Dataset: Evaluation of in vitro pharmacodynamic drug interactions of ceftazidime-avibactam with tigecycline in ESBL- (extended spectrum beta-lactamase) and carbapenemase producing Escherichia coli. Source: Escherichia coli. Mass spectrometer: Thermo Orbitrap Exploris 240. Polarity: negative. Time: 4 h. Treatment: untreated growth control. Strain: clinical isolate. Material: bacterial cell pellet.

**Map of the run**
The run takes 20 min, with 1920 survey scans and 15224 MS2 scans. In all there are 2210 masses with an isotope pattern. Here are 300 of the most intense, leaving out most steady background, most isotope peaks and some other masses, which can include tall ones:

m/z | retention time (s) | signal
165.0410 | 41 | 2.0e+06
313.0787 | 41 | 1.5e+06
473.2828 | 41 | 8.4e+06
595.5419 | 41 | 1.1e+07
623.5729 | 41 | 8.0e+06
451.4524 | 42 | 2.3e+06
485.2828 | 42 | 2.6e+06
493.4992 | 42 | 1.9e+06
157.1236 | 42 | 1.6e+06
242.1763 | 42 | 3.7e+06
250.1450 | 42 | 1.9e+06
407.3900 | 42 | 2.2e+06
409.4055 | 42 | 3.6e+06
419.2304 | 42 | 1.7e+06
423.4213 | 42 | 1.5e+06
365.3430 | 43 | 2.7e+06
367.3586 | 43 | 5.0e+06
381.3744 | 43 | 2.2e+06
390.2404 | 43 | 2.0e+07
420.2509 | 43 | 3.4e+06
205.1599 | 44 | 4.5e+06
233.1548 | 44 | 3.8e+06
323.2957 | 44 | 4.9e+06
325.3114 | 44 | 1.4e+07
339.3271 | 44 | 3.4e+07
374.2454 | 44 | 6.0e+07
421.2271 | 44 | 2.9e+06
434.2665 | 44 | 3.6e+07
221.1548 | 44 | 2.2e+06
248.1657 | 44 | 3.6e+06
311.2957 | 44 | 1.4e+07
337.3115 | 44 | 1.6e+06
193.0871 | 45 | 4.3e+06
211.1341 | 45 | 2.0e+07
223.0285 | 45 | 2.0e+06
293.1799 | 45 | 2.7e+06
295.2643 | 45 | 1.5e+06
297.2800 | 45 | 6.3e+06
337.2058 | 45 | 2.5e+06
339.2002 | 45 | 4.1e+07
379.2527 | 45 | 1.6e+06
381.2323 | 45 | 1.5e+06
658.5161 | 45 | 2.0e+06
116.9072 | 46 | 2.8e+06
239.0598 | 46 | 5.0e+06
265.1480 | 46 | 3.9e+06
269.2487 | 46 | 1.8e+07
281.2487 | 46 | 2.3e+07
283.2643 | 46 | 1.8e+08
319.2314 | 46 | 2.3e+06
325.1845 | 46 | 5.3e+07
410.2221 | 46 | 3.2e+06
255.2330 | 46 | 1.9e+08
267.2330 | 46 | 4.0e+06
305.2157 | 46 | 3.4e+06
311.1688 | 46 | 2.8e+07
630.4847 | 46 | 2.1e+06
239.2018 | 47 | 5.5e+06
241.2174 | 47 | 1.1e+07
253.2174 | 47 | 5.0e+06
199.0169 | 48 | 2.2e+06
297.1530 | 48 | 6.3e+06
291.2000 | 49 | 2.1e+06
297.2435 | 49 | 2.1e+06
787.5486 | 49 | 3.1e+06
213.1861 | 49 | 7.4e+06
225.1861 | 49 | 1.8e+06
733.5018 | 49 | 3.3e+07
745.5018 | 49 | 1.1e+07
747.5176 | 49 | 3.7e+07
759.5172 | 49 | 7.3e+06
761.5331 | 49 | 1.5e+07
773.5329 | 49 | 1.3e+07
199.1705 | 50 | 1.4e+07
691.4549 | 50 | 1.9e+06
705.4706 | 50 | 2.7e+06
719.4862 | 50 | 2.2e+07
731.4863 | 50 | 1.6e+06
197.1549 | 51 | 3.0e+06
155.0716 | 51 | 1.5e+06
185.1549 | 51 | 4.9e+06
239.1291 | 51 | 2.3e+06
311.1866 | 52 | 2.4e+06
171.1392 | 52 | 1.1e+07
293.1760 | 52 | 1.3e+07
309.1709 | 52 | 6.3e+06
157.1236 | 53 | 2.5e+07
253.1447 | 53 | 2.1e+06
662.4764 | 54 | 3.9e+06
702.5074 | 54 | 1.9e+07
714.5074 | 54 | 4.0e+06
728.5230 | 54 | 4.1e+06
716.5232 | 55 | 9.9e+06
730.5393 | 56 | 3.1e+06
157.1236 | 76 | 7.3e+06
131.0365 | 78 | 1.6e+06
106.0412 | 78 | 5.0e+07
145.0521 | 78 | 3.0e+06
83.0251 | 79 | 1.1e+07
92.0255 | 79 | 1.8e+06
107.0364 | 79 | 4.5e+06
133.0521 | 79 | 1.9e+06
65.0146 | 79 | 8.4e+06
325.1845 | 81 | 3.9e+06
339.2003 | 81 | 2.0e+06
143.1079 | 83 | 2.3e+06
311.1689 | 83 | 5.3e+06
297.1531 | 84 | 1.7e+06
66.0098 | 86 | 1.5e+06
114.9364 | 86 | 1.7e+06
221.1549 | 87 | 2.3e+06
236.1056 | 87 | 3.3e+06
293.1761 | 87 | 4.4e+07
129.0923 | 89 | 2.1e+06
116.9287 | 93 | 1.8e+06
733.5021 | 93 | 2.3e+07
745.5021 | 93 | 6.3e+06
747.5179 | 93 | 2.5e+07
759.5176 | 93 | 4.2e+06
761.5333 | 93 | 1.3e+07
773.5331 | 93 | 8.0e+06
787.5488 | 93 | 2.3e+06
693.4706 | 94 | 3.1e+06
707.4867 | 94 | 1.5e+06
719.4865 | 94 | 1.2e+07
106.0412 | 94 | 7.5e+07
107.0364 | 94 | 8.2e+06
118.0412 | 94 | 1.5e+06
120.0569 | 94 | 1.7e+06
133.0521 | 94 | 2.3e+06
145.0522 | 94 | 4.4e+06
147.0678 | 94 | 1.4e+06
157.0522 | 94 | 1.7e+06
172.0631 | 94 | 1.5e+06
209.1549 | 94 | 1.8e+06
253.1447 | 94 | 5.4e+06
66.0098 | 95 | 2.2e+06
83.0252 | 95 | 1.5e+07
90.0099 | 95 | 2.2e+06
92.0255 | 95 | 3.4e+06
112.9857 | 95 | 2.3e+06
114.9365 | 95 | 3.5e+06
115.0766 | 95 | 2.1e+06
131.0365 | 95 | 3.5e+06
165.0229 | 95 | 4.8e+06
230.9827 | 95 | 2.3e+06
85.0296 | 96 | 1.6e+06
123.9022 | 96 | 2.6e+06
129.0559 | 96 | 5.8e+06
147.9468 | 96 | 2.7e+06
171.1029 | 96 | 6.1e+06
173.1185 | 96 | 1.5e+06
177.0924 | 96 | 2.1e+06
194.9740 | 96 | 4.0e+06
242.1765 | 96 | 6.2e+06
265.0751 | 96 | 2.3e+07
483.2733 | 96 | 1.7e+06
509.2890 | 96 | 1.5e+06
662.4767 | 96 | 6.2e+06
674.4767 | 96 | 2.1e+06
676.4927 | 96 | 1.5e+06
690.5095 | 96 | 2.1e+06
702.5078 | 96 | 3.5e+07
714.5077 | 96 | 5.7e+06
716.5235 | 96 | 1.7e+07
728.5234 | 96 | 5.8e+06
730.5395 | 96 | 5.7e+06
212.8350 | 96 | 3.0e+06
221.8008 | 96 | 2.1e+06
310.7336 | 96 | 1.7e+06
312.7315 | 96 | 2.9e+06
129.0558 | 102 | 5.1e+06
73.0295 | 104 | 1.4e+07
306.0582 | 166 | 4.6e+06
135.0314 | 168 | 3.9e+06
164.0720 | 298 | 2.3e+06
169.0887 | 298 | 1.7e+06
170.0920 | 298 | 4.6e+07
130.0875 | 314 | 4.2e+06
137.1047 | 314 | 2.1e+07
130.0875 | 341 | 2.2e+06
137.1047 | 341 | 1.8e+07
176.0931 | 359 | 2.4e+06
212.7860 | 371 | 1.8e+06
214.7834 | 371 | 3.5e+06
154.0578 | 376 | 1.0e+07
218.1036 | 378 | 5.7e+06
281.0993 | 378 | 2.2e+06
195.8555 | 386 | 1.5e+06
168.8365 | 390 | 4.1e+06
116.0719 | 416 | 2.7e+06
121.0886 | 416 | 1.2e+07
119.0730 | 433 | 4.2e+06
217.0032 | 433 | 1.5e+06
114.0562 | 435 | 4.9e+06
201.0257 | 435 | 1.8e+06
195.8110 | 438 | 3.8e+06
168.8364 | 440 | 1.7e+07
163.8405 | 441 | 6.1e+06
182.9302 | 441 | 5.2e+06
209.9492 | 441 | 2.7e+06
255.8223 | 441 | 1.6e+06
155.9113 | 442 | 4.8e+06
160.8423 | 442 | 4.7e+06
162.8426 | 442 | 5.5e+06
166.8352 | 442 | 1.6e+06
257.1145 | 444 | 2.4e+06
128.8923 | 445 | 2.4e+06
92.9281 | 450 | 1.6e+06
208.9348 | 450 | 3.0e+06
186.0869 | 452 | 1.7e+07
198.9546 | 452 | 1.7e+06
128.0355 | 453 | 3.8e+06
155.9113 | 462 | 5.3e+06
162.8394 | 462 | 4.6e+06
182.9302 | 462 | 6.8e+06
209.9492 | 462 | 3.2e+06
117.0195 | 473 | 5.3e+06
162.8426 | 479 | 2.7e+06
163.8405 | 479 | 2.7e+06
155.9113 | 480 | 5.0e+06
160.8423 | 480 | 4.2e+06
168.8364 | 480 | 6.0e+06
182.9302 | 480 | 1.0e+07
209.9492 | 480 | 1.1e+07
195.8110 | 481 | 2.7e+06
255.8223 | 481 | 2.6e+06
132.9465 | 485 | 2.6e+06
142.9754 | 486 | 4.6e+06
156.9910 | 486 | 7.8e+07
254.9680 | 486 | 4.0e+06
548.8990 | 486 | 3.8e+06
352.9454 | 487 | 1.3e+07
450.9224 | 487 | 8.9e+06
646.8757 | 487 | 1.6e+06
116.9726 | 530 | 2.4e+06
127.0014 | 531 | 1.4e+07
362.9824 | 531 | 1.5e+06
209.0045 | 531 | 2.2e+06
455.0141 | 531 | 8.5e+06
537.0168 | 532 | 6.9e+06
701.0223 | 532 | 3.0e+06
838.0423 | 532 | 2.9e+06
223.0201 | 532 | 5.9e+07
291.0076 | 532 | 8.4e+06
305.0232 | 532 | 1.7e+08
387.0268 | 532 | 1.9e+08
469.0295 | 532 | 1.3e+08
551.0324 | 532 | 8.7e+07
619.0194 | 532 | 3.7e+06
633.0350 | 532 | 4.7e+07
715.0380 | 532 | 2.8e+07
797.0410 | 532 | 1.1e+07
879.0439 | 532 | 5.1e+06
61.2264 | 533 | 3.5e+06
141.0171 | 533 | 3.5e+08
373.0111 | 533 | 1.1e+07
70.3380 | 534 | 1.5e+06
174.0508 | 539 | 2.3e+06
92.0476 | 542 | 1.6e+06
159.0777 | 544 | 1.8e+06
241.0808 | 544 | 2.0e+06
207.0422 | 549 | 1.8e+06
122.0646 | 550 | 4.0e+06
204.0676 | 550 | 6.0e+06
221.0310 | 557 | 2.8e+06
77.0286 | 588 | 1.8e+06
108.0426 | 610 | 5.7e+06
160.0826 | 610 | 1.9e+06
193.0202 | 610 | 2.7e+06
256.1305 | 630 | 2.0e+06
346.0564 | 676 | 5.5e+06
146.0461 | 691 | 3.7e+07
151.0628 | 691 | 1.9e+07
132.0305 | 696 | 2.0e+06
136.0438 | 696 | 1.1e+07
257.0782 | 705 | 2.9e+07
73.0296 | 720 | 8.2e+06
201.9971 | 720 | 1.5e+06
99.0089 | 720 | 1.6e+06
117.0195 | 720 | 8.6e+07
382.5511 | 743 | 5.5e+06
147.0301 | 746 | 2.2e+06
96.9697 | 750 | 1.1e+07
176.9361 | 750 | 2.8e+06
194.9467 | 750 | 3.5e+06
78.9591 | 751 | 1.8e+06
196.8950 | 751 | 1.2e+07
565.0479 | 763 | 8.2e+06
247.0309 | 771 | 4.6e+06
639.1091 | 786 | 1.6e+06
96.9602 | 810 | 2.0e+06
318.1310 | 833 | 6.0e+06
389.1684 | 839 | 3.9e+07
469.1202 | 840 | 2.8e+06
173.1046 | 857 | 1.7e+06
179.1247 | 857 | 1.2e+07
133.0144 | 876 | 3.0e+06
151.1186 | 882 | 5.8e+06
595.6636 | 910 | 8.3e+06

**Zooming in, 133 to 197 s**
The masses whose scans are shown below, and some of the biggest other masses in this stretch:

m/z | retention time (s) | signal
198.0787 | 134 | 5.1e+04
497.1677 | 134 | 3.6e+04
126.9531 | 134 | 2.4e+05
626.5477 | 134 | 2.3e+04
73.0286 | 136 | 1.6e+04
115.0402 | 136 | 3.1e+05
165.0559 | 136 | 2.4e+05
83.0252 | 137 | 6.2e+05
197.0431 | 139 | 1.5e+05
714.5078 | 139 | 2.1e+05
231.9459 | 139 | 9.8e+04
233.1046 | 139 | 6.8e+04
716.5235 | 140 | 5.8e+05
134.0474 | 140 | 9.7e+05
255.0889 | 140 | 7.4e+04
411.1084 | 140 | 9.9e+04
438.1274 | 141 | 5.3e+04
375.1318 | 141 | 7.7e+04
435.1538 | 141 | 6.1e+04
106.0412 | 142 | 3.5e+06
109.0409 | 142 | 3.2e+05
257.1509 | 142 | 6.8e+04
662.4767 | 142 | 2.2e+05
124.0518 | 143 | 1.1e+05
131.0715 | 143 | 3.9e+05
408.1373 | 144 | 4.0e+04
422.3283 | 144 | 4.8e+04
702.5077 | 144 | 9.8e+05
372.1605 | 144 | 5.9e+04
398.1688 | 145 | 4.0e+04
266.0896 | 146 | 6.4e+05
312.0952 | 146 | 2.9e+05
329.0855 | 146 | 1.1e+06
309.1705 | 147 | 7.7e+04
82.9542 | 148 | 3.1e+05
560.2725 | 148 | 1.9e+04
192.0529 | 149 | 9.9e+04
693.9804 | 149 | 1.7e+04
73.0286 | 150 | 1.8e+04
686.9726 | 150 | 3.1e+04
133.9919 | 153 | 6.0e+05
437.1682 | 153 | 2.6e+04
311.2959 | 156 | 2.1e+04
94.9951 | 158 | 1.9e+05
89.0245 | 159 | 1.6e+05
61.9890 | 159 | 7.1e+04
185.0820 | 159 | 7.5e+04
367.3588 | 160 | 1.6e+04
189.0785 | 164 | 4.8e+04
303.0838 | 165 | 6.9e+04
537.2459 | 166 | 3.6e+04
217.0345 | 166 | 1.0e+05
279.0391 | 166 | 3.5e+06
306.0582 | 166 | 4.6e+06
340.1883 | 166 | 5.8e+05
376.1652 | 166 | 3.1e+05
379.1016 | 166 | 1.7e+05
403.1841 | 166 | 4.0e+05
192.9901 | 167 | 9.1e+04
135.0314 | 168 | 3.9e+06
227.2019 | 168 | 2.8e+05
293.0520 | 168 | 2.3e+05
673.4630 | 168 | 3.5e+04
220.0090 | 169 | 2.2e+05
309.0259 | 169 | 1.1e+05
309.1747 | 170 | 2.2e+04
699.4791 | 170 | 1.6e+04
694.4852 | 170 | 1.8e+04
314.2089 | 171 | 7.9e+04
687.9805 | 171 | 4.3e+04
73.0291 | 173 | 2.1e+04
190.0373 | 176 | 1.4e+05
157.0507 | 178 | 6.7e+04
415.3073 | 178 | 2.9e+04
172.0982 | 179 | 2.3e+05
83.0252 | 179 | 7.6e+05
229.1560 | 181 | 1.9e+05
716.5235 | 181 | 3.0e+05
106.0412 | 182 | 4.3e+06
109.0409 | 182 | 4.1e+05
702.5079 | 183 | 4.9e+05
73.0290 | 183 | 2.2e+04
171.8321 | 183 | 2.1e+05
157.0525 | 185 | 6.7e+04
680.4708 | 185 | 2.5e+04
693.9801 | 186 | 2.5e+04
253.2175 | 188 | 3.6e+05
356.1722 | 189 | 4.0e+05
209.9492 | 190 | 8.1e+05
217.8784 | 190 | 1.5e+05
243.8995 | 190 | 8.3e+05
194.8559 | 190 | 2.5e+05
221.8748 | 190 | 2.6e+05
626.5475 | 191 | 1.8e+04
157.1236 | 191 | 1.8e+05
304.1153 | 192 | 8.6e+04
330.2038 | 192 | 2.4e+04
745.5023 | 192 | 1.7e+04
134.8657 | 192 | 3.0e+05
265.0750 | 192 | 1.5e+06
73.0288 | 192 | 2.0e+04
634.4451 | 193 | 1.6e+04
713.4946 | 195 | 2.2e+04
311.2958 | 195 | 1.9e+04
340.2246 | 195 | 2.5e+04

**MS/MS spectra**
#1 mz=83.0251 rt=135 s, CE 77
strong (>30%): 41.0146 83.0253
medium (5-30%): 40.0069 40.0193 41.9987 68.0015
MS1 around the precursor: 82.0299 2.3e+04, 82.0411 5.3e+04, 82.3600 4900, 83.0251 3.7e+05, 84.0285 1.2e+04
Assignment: Ion C3H3N2O-, likely [M-H]- of C3H4N2O; structure open. Estimated probability 0.98.
Peak assignments: m/z 40.0193 C2H2N-; m/z 41.9987 CNO-; m/z 68.0015 C2N2O-•; m/z 83.0253 C3H3N2O- (precursor)
Ranked candidates for C3H4N2O [M-H]-: 0.25 N-cyanoacetamide, CC(=O)NC#N; 0.75 something else

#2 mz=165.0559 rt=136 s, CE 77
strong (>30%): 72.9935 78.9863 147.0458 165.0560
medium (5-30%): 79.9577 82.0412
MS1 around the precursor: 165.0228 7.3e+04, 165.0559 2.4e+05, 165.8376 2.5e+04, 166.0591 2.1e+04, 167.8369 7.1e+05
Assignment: Ion formula C9H9O3-; adduct and structure open. Estimated probability 1.00.
Peak assignments: m/z 72.9935 C2HO3-; m/z 147.0458 C9H7O2-; m/z 165.0560 C9H9O3- (precursor)

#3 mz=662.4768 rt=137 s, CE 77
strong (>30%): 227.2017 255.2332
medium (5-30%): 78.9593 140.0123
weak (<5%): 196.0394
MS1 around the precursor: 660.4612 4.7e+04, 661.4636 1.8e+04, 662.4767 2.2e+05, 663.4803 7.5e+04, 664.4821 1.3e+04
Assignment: Level 3: PE 14:0_16:0 | C35H70NO8P | [M-H]-.
Peak assignments: m/z 78.9593 O3P-; m/z 140.0123 C2H7NO4P-; m/z 227.2017 C14H27O2-; m/z 255.2332 C16H31O2-

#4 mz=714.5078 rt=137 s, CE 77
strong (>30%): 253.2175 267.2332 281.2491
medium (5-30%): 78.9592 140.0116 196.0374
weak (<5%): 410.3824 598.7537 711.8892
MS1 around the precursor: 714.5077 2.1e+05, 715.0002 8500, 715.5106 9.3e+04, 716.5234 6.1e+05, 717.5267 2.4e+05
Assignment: [M-H]- of PE 34:2, C39H74NO8P (rule-based lipid annotation). Only the total of carbons and double bonds is known.
Peak assignments: m/z 78.9592 O3P-; m/z 140.0116 C2H7NO4P-; m/z 196.0374 C5H11NO5P-; m/z 253.2175 C16H29O2-; m/z 267.2332 C17H31O2-; m/z 281.2491 C18H33O2-

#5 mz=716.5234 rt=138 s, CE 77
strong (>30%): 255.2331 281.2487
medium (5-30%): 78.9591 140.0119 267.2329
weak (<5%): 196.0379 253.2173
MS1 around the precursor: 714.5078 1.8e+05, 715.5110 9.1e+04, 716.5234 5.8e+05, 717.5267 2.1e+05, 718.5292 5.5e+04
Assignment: phosphatidylethanolamine; PE 16:0_18:1; C39H76NO8P; [M-H]-.
Peak assignments: m/z 78.9591 O3P-; m/z 140.0119 C2H7NO4P-; m/z 255.2331 C16H31O2-; m/z 267.2329 C17H31O2-; m/z 281.2487 C18H33O2-

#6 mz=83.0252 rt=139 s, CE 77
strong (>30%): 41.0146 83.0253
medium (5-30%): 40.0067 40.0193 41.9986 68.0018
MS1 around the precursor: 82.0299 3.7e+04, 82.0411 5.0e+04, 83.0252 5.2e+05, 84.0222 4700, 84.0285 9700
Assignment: Ion C3H3N2O-, likely [M-H]- of C3H4N2O; structure open. Estimated probability 0.97.
Peak assignments: m/z 40.0193 C2H2N-; m/z 41.9986 CNO-; m/z 68.0018 C2N2O-•; m/z 83.0253 C3H3N2O- (precursor)
Ranked candidates for C3H4N2O [M-H]-: 0.43 N-cyanoacetamide, CC(=O)NC#N; 0.57 something else

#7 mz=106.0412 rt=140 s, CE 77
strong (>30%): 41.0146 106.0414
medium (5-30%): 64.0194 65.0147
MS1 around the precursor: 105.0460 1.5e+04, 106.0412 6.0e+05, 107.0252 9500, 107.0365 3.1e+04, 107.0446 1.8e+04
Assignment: Ion formula C5H4N3-; adduct and structure open. Possibly formed in the source. Estimated probability 1.00.
Peak assignments: m/z 64.0194 C4H2N-; m/z 65.0147 C3HN2-; m/z 106.0414 C5H4N3- (precursor)

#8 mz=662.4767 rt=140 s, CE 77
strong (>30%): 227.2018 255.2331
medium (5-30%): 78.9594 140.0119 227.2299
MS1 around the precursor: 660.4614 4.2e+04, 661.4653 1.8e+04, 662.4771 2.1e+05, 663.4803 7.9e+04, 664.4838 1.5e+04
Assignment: The fragments point to phosphatidylethanolamine: PE 14:0_16:0, C35H70NO8P, [M-H]-. The spectrum gives chain length, not branching or attachment site.
Peak assignments: m/z 78.9594 O3P-; m/z 140.0119 C2H7NO4P-; m/z 227.2018 C14H27O2-; m/z 255.2331 C16H31O2-

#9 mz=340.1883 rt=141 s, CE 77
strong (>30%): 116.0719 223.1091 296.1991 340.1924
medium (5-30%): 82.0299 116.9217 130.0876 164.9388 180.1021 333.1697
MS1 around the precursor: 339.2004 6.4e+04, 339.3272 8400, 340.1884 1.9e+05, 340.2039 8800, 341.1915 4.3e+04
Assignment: Ion formula C16H26N3O5-; adduct and structure open. Estimated probability 0.99.
Peak assignments: m/z 82.0299 C4H4NO-; m/z 116.0719 C5H10NO2-; m/z 130.0876 C6H12NO2-; m/z 223.1091 C11H15N2O3-; m/z 296.1991 C15H26N3O3-

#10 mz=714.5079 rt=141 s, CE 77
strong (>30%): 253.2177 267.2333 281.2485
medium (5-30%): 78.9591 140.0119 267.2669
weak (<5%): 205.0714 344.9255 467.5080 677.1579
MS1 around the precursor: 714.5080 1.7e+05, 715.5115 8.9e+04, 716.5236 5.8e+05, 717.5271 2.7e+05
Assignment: phosphatidylethanolamine; PE 34:2; C39H74NO8P; [M-H]-. Sum composition; the individual chains are not resolved.
Peak assignments: m/z 78.9591 O3P-; m/z 140.0119 C2H7NO4P-; m/z 253.2177 C16H29O2-; m/z 267.2333 C17H31O2-; m/z 281.2485 C18H33O2-

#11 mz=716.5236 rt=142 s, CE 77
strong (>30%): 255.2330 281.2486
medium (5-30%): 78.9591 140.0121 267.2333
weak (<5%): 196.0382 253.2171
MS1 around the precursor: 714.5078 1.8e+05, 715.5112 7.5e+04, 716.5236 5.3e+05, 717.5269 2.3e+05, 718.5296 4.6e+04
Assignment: Fragments are those of a phosphatidylethanolamine. Mass fits PE 16:0_18:1, C39H76NO8P, as [M-H]-.
Peak assignments: m/z 78.9591 O3P-; m/z 140.0121 C2H7NO4P-; m/z 253.2171 C16H29O2-; m/z 255.2330 C16H31O2-; m/z 267.2333 C17H31O2-; m/z 281.2486 C18H33O2-

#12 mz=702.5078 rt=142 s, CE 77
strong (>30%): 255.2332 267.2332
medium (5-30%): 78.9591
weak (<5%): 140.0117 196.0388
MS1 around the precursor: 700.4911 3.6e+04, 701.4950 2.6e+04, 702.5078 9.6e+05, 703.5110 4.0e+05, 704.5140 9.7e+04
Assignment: Lipid: PE 16:0_17:1 (C38H74NO8P, [M-H]-). Chain lengths come from the fragments; sn-positions and double-bond positions are open.
Peak assignments: m/z 78.9591 O3P-; m/z 140.0117 C2H7NO4P-; m/z 255.2332 C16H31O2-; m/z 267.2332 C17H31O2-

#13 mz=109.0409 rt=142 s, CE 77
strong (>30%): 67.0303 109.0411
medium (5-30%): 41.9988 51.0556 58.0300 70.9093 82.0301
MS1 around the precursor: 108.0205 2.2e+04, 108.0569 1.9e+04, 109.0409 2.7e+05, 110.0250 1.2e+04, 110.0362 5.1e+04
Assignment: Ion formula C5H5N2O-; adduct and structure open. Estimated probability 1.00.
Peak assignments: m/z 41.9988 CNO-; m/z 67.0303 C3H3N2-; m/z 82.0301 C4H4NO-; m/z 109.0411 C5H5N2O- (precursor)

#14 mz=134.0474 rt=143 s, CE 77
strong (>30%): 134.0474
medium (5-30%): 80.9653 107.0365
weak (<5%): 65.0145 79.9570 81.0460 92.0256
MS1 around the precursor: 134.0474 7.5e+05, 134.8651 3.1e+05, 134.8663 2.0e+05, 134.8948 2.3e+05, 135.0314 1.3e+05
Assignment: Ion formula C5H4N5-; adduct and structure open. Possibly formed in the source. Estimated probability 1.00.
Peak assignments: m/z 65.0145 C3HN2-; m/z 92.0256 C4H2N3-; m/z 107.0365 C4H3N4-; m/z 134.0474 C5H4N5- (precursor)

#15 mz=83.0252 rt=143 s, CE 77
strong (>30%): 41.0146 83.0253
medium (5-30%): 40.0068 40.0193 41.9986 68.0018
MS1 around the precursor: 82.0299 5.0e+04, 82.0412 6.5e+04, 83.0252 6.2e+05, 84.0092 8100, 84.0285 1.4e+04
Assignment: Ion C3H3N2O-, likely [M-H]- of C3H4N2O; structure open. Estimated probability 0.97.
Peak assignments: m/z 40.0193 C2H2N-; m/z 41.9986 CNO-; m/z 68.0018 C2N2O-•; m/z 83.0253 C3H3N2O- (precursor)
Ranked candidates for C3H4N2O [M-H]-: 0.43 N-cyanoacetamide, CC(=O)NC#N; 0.57 something else

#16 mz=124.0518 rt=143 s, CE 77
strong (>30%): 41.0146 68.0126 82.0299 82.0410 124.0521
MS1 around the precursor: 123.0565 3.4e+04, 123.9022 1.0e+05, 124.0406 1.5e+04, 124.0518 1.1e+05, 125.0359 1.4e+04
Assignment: Ion formula C5H6N3O-; adduct and structure open. Estimated probability 1.00.
Peak assignments: m/z 82.0299 C4H4NO-; m/z 82.0410 C3H4N3-; m/z 124.0521 C5H6N3O- (precursor)

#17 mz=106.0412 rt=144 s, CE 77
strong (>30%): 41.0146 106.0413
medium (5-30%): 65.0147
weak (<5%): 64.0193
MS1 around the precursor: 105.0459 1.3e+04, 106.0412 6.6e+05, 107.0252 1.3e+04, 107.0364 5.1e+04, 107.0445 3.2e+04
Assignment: Ion formula C5H4N3-; adduct and structure open. Possibly formed in the source. Estimated probability 1.00.
Peak assignments: m/z 64.0193 C4H2N-; m/z 65.0147 C3HN2-; m/z 106.0413 C5H4N3- (precursor)

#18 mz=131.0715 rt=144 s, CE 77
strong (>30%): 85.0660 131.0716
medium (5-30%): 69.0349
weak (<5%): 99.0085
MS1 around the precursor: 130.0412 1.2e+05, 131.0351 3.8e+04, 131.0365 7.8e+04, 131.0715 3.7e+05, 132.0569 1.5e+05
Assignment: Ion formula C6H11O3-; adduct and structure open. Estimated probability 1.00. Likely class: Fatty Acyls.
Peak assignments: m/z 69.0349 C4H5O-; m/z 85.0660 C5H9O-; m/z 131.0716 C6H11O3- (precursor)

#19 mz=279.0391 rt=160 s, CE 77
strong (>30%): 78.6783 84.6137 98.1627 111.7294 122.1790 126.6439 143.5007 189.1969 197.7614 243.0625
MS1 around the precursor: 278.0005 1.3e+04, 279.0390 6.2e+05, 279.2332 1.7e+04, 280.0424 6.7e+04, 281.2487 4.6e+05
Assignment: Ion formula probably C9H12ClN2O6-. Some main peaks are unassigned, so the spectrum may be mixed.

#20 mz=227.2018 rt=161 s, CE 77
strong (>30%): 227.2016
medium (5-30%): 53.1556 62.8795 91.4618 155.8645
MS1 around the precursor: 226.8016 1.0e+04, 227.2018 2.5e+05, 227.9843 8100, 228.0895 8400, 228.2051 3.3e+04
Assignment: Ion formula C14H27O2-; adduct and structure open. A better scan would help confirm this.

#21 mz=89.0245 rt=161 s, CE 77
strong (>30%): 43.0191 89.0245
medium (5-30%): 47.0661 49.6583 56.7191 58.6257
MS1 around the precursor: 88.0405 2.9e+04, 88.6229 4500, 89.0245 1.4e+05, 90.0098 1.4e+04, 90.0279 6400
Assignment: Ion formula C3H5O3-; adduct and structure open. A better scan would help confirm this.

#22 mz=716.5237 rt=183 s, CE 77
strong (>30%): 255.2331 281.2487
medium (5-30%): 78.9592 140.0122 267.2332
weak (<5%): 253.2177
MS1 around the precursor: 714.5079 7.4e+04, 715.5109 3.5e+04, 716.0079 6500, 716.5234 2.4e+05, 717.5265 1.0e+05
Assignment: Lipid: PE 16:0_18:1 (C39H76NO8P, [M-H]-).
Peak assignments: m/z 78.9592 O3P-; m/z 140.0122 C2H7NO4P-; m/z 255.2331 C16H31O2-; m/z 267.2332 C17H31O2-; m/z 281.2487 C18H33O2-

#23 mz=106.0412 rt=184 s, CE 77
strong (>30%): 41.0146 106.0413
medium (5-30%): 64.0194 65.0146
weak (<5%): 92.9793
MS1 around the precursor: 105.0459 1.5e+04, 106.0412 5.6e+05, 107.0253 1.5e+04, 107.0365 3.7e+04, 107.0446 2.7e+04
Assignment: Ion C5H4N3-, likely [M-H]- of C5H5N3; structure open. Estimated probability 0.90.
Peak assignments: m/z 64.0194 C4H2N-; m/z 65.0146 C3HN2-; m/z 106.0413 C5H4N3- (precursor)
Ranked candidates for C5H5N3 [M-H]-: 0.11 5-ethynyl-1H-imidazol-2-amine, C#Cc1cnc(N)[nH]1; 0.04 CC(CC#N)=NC#N (in silico); 0.85 something else

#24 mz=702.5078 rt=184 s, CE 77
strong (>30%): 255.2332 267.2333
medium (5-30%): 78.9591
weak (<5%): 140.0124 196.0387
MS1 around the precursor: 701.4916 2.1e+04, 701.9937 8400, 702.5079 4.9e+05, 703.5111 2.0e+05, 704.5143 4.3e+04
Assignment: Level 3: PE 16:0_17:1 | C38H74NO8P | [M-H]-. Double-bond positions are not determined.
Peak assignments: m/z 78.9591 O3P-; m/z 140.0124 C2H7NO4P-; m/z 255.2332 C16H31O2-; m/z 267.2333 C17H31O2-

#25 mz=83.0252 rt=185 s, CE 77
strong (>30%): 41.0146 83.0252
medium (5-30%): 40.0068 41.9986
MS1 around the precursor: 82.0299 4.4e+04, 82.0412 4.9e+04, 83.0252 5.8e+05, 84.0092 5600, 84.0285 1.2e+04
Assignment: Ion C3H3N2O-, likely [M-H]- of C3H4N2O; structure open. Estimated probability 0.96.
Peak assignments: m/z 41.9986 CNO-; m/z 83.0252 C3H3N2O- (precursor)
Ranked candidates for C3H4N2O [M-H]-: 0.25 N-cyanoacetamide, CC(=O)NC#N; 0.75 something else

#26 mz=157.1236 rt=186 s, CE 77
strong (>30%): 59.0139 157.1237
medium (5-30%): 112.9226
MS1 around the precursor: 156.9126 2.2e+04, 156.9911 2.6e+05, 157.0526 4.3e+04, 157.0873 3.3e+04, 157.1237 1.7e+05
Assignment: Ion C9H17O2-, likely [M-H]- of C9H18O2; structure open. Estimated probability 0.98.
Peak assignments: m/z 59.0139 C2H3O2-; m/z 157.1237 C9H17O2- (precursor)
Ranked candidates for C9H18O2 [M-H]-: 0.04 3-ethyl-3,4-dimethylpentanoic acid, CCC(C)(CC(=O)O)C(C)C; 0.04 3,5,5-trimethyl-hexanoic acid, CC(CC(=O)O)CC(C)(C)C; 0.04 Heptyl acetate, CCCCCCCOC(C)=O; 0.88 something else

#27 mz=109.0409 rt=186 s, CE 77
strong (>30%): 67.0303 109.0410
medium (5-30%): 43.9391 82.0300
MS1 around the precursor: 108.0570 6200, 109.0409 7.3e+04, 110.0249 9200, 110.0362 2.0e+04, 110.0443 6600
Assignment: Ion formula C5H5N2O-; adduct and structure open. Estimated probability 1.00.
Peak assignments: m/z 67.0303 C3H3N2-; m/z 82.0300 C4H4NO-; m/z 109.0410 C5H5N2O- (precursor)

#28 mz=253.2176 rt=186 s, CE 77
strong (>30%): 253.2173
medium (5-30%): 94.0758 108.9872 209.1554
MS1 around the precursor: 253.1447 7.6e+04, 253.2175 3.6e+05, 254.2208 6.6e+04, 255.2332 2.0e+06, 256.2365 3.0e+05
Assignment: Ion formula C16H29O2-; adduct and structure open. Possibly formed in the source. Estimated probability 1.00.
Peak assignments: m/z 209.1554 C13H21O2-; m/z 253.2173 C16H29O2- (precursor)

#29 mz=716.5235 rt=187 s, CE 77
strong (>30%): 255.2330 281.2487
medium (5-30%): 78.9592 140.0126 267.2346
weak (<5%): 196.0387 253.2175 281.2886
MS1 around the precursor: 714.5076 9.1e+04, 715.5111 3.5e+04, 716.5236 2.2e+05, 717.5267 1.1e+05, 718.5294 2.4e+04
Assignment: PE 16:0_18:1, C39H76NO8P, [M-H]-; phosphatidylethanolamine by its class-specific fragments. Double-bond positions are not determined.
Peak assignments: m/z 78.9592 O3P-; m/z 140.0126 C2H7NO4P-; m/z 253.2175 C16H29O2-; m/z 255.2330 C16H31O2-; m/z 281.2487 C18H33O2-

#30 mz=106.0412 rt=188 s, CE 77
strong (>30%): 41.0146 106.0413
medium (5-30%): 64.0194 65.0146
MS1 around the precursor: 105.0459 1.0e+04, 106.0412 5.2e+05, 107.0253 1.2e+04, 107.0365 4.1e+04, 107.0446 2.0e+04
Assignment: Ion C5H4N3-, likely [M-H]- of C5H5N3; structure open. Estimated probability 0.90.
Peak assignments: m/z 64.0194 C4H2N-; m/z 65.0146 C3HN2-; m/z 106.0413 C5H4N3- (precursor)
Ranked candidates for C5H5N3 [M-H]-: 0.11 5-ethynyl-1H-imidazol-2-amine, C#Cc1cnc(N)[nH]1; 0.04 CC(CC#N)=NC#N (in silico); 0.85 something else

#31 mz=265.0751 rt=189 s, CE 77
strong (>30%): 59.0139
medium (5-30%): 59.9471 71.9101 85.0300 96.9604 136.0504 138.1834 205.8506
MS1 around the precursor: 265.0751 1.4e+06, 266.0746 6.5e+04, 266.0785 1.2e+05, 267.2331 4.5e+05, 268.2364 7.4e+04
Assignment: Ion C10H17O6S-, likely [M-H]- of C10H18O6S; structure open. A better scan would help confirm this. Estimated probability 0.76.
Peak assignments: m/z 59.0139 C2H3O2-; m/z 85.0300 C4H5O2-; m/z 96.9604 HO4S-

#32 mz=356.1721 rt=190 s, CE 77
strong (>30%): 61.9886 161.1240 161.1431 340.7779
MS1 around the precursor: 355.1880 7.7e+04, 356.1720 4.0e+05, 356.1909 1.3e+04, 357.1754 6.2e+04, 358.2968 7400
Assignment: Ion formula probably C17H26NO7-. A better scan would help confirm this. Estimated probability 0.81.

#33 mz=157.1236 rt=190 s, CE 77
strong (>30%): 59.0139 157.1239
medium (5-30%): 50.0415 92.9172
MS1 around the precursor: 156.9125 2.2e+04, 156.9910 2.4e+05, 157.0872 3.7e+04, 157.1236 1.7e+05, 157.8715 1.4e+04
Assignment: Ion C9H17O2-, likely [M-H]- of C9H18O2; structure open. Estimated probability 0.83. The spectrum may be mixed.
Peak assignments: m/z 59.0139 C2H3O2-; m/z 157.1239 C9H17O2- (precursor)
Ranked candidates for C9H18O2 [M-H]-: 0.28 Heptyl acetate, CCCCCCCOC(C)=O; 0.72 something else

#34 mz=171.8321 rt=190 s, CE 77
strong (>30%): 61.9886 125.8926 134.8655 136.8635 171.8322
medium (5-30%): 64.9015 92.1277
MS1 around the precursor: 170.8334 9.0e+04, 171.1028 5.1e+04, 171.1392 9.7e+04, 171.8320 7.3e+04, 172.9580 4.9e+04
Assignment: Reads as inorganic or metal-containing ion. Estimated probability 0.80.

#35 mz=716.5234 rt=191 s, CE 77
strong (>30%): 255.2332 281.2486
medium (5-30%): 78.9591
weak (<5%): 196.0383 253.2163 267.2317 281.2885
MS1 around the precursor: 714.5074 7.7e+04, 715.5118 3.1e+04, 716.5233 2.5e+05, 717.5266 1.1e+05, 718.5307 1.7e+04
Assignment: Lipid: PE 16:0_18:1 (C39H76NO8P, [M-H]-).
Peak assignments: m/z 78.9591 O3P-; m/z 255.2332 C16H31O2-; m/z 281.2486 C18H33O2-

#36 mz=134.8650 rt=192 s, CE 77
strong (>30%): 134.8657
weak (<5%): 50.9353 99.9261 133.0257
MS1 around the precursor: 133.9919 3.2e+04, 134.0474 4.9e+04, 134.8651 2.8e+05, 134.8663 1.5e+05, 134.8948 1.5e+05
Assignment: Reads as inorganic or metal-containing ion. A better scan would help confirm this. Estimated probability 0.78. The spectrum may be mixed.

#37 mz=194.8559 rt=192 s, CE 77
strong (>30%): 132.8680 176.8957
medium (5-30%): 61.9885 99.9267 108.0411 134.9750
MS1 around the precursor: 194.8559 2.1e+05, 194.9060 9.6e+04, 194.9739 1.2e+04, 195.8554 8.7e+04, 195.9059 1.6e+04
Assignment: Reads as inorganic or metal-containing ion. A better scan would help confirm this. Estimated probability 0.78.

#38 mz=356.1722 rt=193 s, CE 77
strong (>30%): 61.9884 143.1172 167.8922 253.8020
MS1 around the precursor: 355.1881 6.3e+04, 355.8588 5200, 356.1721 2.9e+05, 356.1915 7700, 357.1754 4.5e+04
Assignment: Ion formula probably C17H26NO7-. A better scan would help confirm this. Some main peaks are unassigned, so the spectrum may be mixed.

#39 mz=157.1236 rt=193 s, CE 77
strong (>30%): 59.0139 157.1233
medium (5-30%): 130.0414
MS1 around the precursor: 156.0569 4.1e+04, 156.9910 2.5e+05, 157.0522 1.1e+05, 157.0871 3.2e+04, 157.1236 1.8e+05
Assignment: Ion C9H17O2-, likely [M-H]- of C9H18O2; structure open. Estimated probability 0.97.
Peak assignments: m/z 59.0139 C2H3O2-; m/z 157.1233 C9H17O2- (precursor)
Ranked candidates for C9H18O2 [M-H]-: 0.10 3,5,5-trimethyl-hexanoic acid, CC(CC(=O)O)CC(C)(C)C; 0.90 something else

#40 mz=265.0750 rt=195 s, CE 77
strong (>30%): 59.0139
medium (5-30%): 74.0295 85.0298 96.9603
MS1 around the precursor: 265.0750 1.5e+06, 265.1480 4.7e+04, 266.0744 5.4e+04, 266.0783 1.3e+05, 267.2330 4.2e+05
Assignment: Ion formula probably C10H17O6S-. A better scan would help confirm this. Estimated probability 0.86.
Peak assignments: m/z 59.0139 C2H3O2-; m/z 85.0298 C4H5O2-; m/z 96.9603 HO4S-

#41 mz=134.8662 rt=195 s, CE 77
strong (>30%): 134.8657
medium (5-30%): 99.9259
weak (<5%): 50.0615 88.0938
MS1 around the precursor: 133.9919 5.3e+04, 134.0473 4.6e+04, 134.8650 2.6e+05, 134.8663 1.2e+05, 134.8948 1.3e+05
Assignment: Reads as inorganic or metal-containing ion. A better scan would help confirm this. Estimated probability 0.78. The spectrum may be mixed.

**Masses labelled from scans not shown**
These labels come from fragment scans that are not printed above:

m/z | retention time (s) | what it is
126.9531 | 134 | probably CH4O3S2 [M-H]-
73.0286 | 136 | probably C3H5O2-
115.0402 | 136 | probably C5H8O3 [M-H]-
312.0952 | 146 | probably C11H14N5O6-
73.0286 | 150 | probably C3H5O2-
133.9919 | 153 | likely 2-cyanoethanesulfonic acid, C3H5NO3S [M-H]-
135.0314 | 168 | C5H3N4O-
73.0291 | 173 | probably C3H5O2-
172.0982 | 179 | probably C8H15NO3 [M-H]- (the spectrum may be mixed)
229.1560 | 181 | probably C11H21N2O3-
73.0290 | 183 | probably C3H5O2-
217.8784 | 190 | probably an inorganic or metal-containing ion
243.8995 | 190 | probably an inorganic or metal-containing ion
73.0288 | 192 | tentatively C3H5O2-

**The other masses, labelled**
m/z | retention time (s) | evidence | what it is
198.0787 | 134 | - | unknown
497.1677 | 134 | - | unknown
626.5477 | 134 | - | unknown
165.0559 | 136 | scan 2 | C9H9O3-
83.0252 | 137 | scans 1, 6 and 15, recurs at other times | probably C3H4N2O [M-H]- (perhaps background, or a peak's tail)
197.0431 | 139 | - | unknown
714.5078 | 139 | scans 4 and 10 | PE 34:2, C39H74NO8P [M-H]-
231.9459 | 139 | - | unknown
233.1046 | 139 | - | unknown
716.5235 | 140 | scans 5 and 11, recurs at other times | PE 16:0_18:1, C39H76NO8P [M-H]- (perhaps background, or a peak's tail)
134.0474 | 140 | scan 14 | C5H4N5-
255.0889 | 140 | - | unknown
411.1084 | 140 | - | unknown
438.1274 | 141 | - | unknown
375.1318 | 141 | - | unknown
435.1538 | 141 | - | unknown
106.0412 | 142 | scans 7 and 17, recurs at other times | C5H4N3- (perhaps background, or a peak's tail)
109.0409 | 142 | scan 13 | C5H5N2O-
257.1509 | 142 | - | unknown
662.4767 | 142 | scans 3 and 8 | PE 14:0_16:0, C35H70NO8P [M-H]-
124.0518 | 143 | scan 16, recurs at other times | C5H6N3O- (perhaps background, or a peak's tail)
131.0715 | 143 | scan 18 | C6H11O3-
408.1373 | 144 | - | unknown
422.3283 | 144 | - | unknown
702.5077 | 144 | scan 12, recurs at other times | PE 16:0_17:1, C38H74NO8P [M-H]- (perhaps background, or a peak's tail)
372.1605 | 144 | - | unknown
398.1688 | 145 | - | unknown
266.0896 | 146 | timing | probably [M-H]- of the molecule that gives 312.0952 (C10H13N5O4)
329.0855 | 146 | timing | probably [M+NO3]- of the molecule that gives 312.0952 (C10H13N5O4)
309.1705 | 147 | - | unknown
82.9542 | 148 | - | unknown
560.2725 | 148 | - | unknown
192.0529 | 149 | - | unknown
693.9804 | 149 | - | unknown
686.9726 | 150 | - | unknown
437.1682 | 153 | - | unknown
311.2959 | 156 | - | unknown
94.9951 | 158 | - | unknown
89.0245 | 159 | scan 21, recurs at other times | probably C3H5O3- (perhaps background, or a peak's tail)
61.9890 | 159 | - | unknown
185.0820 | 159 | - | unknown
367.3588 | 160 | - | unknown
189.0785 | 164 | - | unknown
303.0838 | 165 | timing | probably [M+CH3COO]- of the molecule that gives 279.0391 (tentatively C9H12N2O6)
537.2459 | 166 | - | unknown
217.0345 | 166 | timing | probably [M-H+CH3COONa]- of the molecule that gives 135.0314 (C5H4N4O)
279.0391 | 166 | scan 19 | tentatively C9H12ClN2O6- (the spectrum may be mixed), which with 303.0838 and 306.0582 fits [M+Cl]- of C9H12N2O6
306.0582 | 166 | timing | probably [M+NO3]- of the molecule that gives 279.0391 (tentatively C9H12N2O6)
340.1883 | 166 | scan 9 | C16H26N3O5-, which with 376.1652 and 403.1841 fits [M-H]- of C16H27N3O5
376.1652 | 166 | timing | probably [M+Cl]- of the molecule that gives 340.1883 (C16H27N3O5)
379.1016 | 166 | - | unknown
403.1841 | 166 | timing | probably [M+NO3]- of the molecule that gives 340.1883 (C16H27N3O5)
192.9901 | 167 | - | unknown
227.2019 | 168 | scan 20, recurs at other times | probably C14H27O2- (perhaps background, or a peak's tail)
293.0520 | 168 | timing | probably [2M+Na-2H]- of the molecule that gives 135.0314 (C5H4N4O)
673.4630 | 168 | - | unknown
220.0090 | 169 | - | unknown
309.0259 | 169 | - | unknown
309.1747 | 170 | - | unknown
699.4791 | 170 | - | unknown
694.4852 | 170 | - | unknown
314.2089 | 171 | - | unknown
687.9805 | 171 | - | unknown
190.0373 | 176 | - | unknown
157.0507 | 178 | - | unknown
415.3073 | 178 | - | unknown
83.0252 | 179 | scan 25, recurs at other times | probably C3H4N2O [M-H]- (perhaps background, or a peak's tail)
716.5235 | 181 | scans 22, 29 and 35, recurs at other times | PE 16:0_18:1, C39H76NO8P [M-H]- (perhaps background, or a peak's tail)
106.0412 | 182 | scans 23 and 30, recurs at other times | probably C5H5N3 [M-H]- (perhaps background, or a peak's tail)
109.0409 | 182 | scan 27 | C5H5N2O-
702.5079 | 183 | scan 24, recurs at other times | PE 16:0_17:1, C38H74NO8P [M-H]- (perhaps background, or a peak's tail)
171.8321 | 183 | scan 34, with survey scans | probably an isotope peak of 169.8339
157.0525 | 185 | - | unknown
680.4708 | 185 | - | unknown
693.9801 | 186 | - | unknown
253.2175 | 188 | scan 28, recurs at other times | C16H29O2- (perhaps background, or a peak's tail)
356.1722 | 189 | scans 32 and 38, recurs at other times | tentatively C17H26NO7- (perhaps background, or a peak's tail)
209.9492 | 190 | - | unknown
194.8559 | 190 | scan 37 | probably an inorganic or metal-containing ion
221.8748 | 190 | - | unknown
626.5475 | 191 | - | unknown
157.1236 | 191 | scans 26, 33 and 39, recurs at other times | probably C9H18O2 [M-H]- (perhaps background, or a peak's tail)
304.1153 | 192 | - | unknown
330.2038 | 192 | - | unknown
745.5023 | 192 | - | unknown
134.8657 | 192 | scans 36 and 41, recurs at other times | probably an inorganic or metal-containing ion (perhaps background, or a peak's tail)
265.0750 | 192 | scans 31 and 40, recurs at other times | probably C10H18O6S [M-H]- (perhaps background, or a peak's tail)
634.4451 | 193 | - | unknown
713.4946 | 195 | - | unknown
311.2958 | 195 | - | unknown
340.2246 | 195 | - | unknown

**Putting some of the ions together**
- At 146 s, 3 masses probably come from one molecule, C10H13N5O4: 312.0952 [M+HCOO]-, 266.0896 [M-H]- and 329.0855 [M+NO3]-.
- At 166 s, 3 masses probably come from one molecule, C9H12N2O6: 279.0391 [M+Cl]-, 303.0838 [M+CH3COO]- and 306.0582 [M+NO3]-.
- At 166 s, 3 masses probably come from one molecule, C16H27N3O5: 340.1883 [M-H]-, 376.1652 [M+Cl]- and 403.1841 [M+NO3]-.
- At 168 s, 3 masses probably come from one molecule, C5H4N4O: 135.0314 [M-H]-, 217.0345 [M-H+CH3COONa]- and 293.0520 [2M+Na-2H]-.